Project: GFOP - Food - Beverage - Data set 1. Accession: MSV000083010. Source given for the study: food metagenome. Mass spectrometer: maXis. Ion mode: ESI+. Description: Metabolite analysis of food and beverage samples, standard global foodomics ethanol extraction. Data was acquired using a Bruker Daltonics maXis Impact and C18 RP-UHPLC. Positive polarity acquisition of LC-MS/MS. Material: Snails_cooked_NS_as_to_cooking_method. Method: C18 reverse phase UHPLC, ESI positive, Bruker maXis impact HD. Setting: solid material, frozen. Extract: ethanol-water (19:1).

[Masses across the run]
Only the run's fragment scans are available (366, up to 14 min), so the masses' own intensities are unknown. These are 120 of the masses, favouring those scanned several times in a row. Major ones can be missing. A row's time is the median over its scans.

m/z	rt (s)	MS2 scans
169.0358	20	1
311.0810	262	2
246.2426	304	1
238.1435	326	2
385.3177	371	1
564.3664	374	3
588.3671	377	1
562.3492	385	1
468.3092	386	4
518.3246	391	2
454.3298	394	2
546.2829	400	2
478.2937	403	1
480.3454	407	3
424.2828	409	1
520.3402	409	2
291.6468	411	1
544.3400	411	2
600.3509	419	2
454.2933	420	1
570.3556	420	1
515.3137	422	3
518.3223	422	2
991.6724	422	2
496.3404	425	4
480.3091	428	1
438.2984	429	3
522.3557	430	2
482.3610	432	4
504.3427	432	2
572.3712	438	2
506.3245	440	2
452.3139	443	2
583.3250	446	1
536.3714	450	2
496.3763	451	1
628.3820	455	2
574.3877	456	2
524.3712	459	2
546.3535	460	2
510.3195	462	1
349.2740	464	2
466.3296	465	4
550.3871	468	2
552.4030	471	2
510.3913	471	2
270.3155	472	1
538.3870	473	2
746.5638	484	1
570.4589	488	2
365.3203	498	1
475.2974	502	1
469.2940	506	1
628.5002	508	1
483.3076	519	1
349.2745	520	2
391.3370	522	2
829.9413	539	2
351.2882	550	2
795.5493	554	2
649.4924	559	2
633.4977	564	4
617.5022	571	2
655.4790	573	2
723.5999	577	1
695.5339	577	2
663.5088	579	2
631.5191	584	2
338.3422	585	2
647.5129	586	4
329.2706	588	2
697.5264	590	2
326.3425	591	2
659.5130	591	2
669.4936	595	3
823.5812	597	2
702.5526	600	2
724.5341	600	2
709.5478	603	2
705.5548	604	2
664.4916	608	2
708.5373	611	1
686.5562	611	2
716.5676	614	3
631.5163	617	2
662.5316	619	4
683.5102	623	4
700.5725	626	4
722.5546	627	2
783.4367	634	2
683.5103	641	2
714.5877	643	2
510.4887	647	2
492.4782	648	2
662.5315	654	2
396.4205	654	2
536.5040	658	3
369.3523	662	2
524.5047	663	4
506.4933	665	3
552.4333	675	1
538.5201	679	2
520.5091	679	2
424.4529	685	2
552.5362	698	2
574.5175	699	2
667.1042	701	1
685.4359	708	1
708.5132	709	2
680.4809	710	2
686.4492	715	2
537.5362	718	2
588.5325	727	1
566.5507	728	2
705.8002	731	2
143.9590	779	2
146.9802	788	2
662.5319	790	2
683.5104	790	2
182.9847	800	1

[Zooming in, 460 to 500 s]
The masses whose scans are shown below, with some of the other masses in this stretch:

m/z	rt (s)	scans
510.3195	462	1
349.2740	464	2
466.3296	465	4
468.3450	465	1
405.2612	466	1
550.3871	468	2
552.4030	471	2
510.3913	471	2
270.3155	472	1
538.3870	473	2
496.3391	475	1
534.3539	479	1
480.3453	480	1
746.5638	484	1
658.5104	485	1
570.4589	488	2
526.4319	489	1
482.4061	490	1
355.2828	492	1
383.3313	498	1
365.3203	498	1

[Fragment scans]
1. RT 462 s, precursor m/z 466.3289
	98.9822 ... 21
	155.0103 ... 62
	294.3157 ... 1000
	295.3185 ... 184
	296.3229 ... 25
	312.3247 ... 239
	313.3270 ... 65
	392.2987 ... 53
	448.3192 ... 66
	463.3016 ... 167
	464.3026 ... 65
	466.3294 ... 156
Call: Likely formula C23H48NO6P ([M+H]+, ion C23H49NO6P+).
Assigned peaks:
  155.0103 = C3H8O5P+
  294.3157 = C20H40N+
  448.3192 = C23H47NO5P+
  466.3294 = C23H49NO6P+ (precursor)
Possible structures for C23H48NO6P [M+H]+ (probability):
  CCCCCCCCC=CCCCCCCCCNCCOP(=O)(O)OCC(O)CO (in silico) (0.09)
  not listed (0.91)

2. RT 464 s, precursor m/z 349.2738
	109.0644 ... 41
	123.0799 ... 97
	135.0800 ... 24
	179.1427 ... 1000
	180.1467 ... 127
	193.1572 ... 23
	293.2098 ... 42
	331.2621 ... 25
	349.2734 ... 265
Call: The ion is C22H37O3+.
Assigned peaks:
  109.0644 = C7H9O+
  123.0799 = C8H11O+
  179.1427 = C12H19O+
  349.2734 = C22H37O3+ (precursor)

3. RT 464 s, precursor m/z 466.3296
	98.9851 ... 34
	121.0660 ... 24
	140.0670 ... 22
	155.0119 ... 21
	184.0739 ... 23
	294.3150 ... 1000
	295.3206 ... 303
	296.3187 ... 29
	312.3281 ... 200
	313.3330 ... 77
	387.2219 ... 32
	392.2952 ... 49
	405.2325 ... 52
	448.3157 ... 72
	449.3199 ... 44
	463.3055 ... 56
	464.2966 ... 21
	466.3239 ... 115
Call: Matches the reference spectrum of LPE O-18:1: C23H48NO6P, ion [M+H]+.
Assigned peaks:
  294.3150 = C20H40N+
  466.3239 = C23H49NO6P+ (precursor)

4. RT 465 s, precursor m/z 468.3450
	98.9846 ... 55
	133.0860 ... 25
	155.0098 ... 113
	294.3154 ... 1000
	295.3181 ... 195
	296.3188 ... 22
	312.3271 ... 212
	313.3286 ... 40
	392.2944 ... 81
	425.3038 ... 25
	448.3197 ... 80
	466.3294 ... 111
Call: Likely the lipid LPE O-18:0 (C23H50NO6P, [M+H]+).
Assigned peaks:
  98.9846 = H4O4P+
  155.0098 = C3H8O5P+
  294.3154 = C20H40N+
  312.3271 = C20H42NO+

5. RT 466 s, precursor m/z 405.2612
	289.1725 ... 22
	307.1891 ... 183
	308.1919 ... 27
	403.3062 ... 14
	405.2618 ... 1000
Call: Ion formula probably C22H38NaO5+.
Assigned peaks:
  307.1891 = C16H28NaO4+
  405.2618 = C22H38NaO5+ (precursor)

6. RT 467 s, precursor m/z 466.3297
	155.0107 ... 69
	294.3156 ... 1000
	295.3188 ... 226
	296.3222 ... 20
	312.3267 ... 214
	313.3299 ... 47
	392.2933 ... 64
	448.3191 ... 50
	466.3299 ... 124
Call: Likely formula C23H48NO6P ([M+H]+, ion C23H49NO6P+).
Assigned peaks:
  155.0107 = C3H8O5P+
  294.3156 = C20H40N+
  312.3267 = C20H42NO+
  392.2933 = C20H43NO4P+
  448.3191 = C23H47NO5P+
  466.3299 = C23H49NO6P+ (precursor)
Possible structures for C23H48NO6P [M+H]+ (probability):
  CCCCCCCCC=CCCCCCCCCNCCOP(=O)(O)OCC(O)CO (in silico) (0.09)
  not listed (0.91)

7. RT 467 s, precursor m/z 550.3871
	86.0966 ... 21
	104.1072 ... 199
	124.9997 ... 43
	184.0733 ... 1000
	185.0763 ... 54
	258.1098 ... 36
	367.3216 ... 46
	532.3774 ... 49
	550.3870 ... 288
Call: Lipid: LPC 20:1 (C28H56NO7P, [M+H]+).
Assigned peaks:
  104.1072 = C5H14NO+
  124.9997 = C2H6O4P+
  367.3216 = C23H43O3+
  532.3774 = C28H55NO6P+
  550.3870 = C28H57NO7P+ (precursor)

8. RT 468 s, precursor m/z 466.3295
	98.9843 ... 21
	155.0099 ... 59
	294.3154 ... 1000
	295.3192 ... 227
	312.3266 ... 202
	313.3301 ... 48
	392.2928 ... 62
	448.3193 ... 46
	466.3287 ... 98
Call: Likely formula C23H48NO6P ([M+H]+, ion C23H49NO6P+). Likely class: Glycerophospholipids.
Assigned peaks:
  155.0099 = C3H8O5P+
  294.3154 = C20H40N+
  312.3266 = C20H42NO+
  392.2928 = C20H43NO4P+
  448.3193 = C23H47NO5P+
  466.3287 = C23H49NO6P+ (precursor)
Possible structures for C23H48NO6P [M+H]+ (probability):
  CCCCCCCCC=CCCCCCCCCNCCOP(=O)(O)OCC(O)CO (in silico) (0.09)
  not listed (0.91)

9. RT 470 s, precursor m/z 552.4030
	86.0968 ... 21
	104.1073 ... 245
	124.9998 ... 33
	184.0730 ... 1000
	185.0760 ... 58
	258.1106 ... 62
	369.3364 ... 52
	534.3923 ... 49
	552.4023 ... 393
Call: [M+H]+ of LPC 20:0, C28H58NO7P (rule-based lipid annotation).
Assigned peaks:
  104.1073 = C5H14NO+
  258.1106 = C8H21NO6P+
  369.3364 = C23H45O3+
  534.3923 = C28H57NO6P+
  552.4023 = C28H59NO7P+ (precursor)

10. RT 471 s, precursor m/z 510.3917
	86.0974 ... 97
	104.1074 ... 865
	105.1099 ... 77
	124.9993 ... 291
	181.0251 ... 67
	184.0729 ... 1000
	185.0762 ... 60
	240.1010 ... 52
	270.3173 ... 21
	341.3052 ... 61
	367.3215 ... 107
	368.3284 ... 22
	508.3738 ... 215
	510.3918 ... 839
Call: Level 3: C26H56NO6P | [M+H]+ | LPC O-18:0 or isomer.
Assigned peaks:
  86.0974 = C5H12N+
  104.1074 = C5H14NO+
  124.9993 = C2H6O4P+
  510.3918 = C26H57NO6P+ (precursor)

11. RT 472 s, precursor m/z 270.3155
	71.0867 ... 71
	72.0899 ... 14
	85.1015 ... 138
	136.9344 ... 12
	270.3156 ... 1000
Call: The ion is C18H40N+.
Assigned peaks:
  85.1015 = C6H13+
  270.3156 = C18H40N+ (precursor)

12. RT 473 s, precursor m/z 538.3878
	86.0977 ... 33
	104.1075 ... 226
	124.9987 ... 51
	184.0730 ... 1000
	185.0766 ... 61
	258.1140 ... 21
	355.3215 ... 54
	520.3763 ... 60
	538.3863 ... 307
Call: Level 3: LPC 19:0 | C27H56NO7P | [M+H]+.
Assigned peaks:
  104.1075 = C5H14NO+
  355.3215 = C22H43O3+
  520.3763 = C27H55NO6P+
  538.3863 = C27H57NO7P+ (precursor)

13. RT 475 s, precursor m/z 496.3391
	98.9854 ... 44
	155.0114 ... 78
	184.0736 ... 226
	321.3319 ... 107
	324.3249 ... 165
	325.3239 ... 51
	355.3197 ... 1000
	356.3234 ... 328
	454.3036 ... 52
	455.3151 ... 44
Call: The ion is C24H51NO7P+.
Assigned peaks:
  155.0114 = C3H8O5P+
  355.3197 = C22H43O3+
  455.3151 = C22H48O7P+

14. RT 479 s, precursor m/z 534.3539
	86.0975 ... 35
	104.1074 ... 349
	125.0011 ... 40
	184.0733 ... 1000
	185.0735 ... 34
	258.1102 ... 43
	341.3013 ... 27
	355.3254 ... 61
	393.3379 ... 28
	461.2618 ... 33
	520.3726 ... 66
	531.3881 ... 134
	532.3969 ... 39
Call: Fragments are those of a lysophosphatidylcholine. Mass fits LPC 19:2, C27H52NO7P, as [M+H]+.
Assigned peaks:
  104.1074 = C5H14NO+
  258.1102 = C8H21NO6P+

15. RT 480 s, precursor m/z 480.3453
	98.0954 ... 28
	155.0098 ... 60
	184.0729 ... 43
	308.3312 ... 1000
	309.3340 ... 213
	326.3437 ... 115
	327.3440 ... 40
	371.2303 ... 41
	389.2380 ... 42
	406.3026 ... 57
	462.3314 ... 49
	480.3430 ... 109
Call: Candidate ion formulas, none certain: C24H51NO6P+, score 0.80. If right, neutral C24H50NO6P, [M+H]+. Assuming C24H51NO6P+: assigned product ions: 308.3312 C21H42N+, 155.0098 C3H8O5P+.

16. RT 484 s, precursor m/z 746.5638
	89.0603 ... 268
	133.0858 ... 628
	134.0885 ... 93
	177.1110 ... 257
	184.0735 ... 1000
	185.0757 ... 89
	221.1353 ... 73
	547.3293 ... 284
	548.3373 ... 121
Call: By mass alone: 133.0858 C6H13O3+, 89.0603 C4H9O2+. Commonly read as 133.0858 (polyethylene glycol unit), 89.0603 (polyethylene glycol unit), though other structures fit.

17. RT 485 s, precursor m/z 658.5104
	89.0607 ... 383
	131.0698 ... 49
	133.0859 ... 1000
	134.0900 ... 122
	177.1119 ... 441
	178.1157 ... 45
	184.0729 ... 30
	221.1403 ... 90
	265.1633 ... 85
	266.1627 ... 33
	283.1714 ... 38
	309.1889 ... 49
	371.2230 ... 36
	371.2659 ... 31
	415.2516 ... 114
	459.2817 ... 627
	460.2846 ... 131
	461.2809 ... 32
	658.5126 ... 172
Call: Likely formula C33H68O11 ([M+NH4]+, ion C33H72NO11+). Likely class: Organooxygen compounds. A better scan would help confirm this.
Assigned peaks:
  89.0607 = C4H9O2+
  131.0698 = C6H11O3+
  133.0859 = C6H13O3+
  177.1119 = C8H17O4+
  459.2817 = C20H43O11+
  658.5126 = C33H72NO11+ (precursor)
Possible structures for C33H68O11 [M+NH4]+ (probability):
  CCCCCCCCCCCC(C)OCCOCCOCCOCCOCCOCCOCCOCCOCCOCCO (0.13)
  C13-Alcohol-10-ethoxylate, CCCCCCCCCCCCCOCCOCCOCCOCCOCCOCCOCCOCCOCCOCCO (0.08)
  not listed (0.79)

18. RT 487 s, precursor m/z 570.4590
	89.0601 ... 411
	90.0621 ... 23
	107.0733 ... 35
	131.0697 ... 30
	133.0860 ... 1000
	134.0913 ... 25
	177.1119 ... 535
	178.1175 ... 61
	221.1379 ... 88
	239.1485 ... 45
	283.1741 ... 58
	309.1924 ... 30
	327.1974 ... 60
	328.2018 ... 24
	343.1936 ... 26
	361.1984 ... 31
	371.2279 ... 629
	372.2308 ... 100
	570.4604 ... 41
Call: Likely formula C29H60O9 ([M+NH4]+, ion C29H64NO9+). Likely class: Organooxygen compounds.
Assigned peaks:
  89.0601 = C4H9O2+
  133.0860 = C6H13O3+
  177.1119 = C8H17O4+
  221.1379 = C10H21O5+
  239.1485 = C10H23O6+
  371.2279 = C16H35O9+
  570.4604 = C29H64NO9+ (precursor)
Possible structures for C29H60O9 [M+NH4]+ (probability):
  CCCCCCCCCCCC(C)OCCOCCOCCOCCOCCOCCOCCOCCO (0.26)
  CCCCCCCCCCCCCOCCOCCOCCOCCOCCOCCOCCOCCO (0.14)
  CCCCCCCCCCC(CC)OCCOCCOCCOCCOCCOCCOCCOCCO (in silico) (0.04)
  CCCCCCC(CCCCCC)OCCOCCOCCOCCOCCOCCOCCOCCO (in silico) (0.03)
  not listed (0.53)

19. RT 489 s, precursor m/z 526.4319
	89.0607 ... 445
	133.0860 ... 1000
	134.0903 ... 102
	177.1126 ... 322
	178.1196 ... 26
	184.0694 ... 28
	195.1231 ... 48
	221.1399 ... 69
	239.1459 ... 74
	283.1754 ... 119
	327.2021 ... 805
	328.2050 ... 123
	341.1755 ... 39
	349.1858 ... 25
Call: Likely formula C27H56O8 ([M+NH4]+, ion C27H60NO8+).
Assigned peaks:
  195.1231 = C8H19O5+
  283.1754 = C12H27O7+
  327.2021 = C14H31O8+
Possible structures for C27H56O8 [M+NH4]+ (probability):
  CCCCCCCCCCCCCOCCOCCOCCOCCOCCOCCOCCO (0.19)
  CCCCCCCCCCCC(C)OCCOCCOCCOCCOCCOCCOCCO (in silico) (0.10)
  not listed (0.71)

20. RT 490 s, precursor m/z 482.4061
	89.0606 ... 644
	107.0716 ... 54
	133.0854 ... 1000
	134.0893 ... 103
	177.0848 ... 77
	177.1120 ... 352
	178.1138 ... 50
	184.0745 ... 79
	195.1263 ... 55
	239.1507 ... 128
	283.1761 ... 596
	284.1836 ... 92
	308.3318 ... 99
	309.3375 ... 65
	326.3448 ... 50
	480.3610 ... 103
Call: Likely formula C25H52O7 ([M+NH4]+, ion C25H56NO7+). Likely class: Organooxygen compounds. A better scan would help confirm this.
Assigned peaks:
  283.1761 = C12H27O7+

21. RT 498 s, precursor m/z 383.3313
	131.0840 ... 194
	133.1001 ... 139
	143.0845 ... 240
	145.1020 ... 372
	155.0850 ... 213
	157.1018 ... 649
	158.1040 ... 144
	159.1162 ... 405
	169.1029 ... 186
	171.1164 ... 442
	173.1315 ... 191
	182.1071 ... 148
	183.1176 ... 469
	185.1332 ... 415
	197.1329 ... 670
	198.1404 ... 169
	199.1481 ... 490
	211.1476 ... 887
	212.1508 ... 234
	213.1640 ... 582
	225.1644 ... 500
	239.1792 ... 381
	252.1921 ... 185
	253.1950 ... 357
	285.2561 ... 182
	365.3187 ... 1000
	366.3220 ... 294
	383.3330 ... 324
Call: The ion is C27H43O+. Likely class: Steroids and steroid derivatives.
Assigned peaks:
  145.1020 = C11H13+
  155.0850 = C12H11+
  157.1018 = C12H13+
  159.1162 = C12H15+
  171.1164 = C13H15+
  183.1176 = C14H15+
  185.1332 = C14H17+
  197.1329 = C15H17+
  198.1404 = C15H18+•
  199.1481 = C15H19+
  211.1476 = C16H19+
  213.1640 = C16H21+
  225.1644 = C17H21+
  239.1792 = C18H23+
  253.1950 = C19H25+
  383.3330 = C27H43O+ (precursor)
Possible structures (probability):
  CC(C)CCCC(C)C1CC=C2C3=C(CCC21C)C1(C)CCC(O)CC1=CC3 as [M+H]+ (0.08)
  CC(C)CCCC(C)C1CCC2C3C(O)C=C4CC(O)CCC4(C)C3CC(O)C12C as [M+H-2H2O]+ (0.06)
  not listed (0.86)

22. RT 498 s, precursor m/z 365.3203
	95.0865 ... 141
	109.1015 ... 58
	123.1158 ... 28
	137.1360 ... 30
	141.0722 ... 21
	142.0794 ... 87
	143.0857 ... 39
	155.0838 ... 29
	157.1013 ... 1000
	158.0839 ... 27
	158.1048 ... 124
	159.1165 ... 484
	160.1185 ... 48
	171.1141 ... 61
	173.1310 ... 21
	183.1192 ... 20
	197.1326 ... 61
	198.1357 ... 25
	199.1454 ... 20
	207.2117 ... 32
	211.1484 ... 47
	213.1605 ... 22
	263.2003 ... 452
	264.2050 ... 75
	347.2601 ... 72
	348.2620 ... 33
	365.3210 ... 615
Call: The ion is C27H41+. Another ion of the same compound would help confirm this.
Assigned peaks:
  95.0865 = C7H11+
  109.1015 = C8H13+
  157.1013 = C12H13+
  159.1165 = C12H15+
  197.1326 = C15H17+
  211.1484 = C16H19+
  365.3210 = C27H41+ (precursor)

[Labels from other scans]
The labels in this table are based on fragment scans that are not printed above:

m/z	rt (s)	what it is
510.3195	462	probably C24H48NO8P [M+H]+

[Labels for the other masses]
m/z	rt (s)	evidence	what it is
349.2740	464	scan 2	C22H37O3+
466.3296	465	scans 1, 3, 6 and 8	putatively LPE O-18:1, C23H48NO6P [M+H]+
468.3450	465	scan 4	likely LPE O-18:0, C23H50NO6P [M+H]+
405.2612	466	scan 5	tentatively C22H38NaO5+
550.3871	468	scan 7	LPC 20:1, C28H56NO7P [M+H]+
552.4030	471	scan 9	LPC 20:0, C28H58NO7P [M+H]+
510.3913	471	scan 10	tentatively LPC O-18:0 or an isomer, C26H56NO6P [M+H]+
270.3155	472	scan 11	C18H40N+
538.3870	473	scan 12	LPC 19:0, C27H56NO7P [M+H]+
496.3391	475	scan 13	C24H51NO7P+
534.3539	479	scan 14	LPC 19:2, C27H52NO7P [M+H]+
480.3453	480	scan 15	unlabelled
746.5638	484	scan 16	unlabelled
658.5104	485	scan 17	probably C33H68O11 [M+NH4]+
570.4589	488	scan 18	probably C29H60O9 [M+NH4]+
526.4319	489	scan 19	probably C27H56O8 [M+NH4]+
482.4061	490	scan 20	probably C25H52O7 [M+NH4]+
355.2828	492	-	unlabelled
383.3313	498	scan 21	C27H43O+
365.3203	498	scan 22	probably C27H41+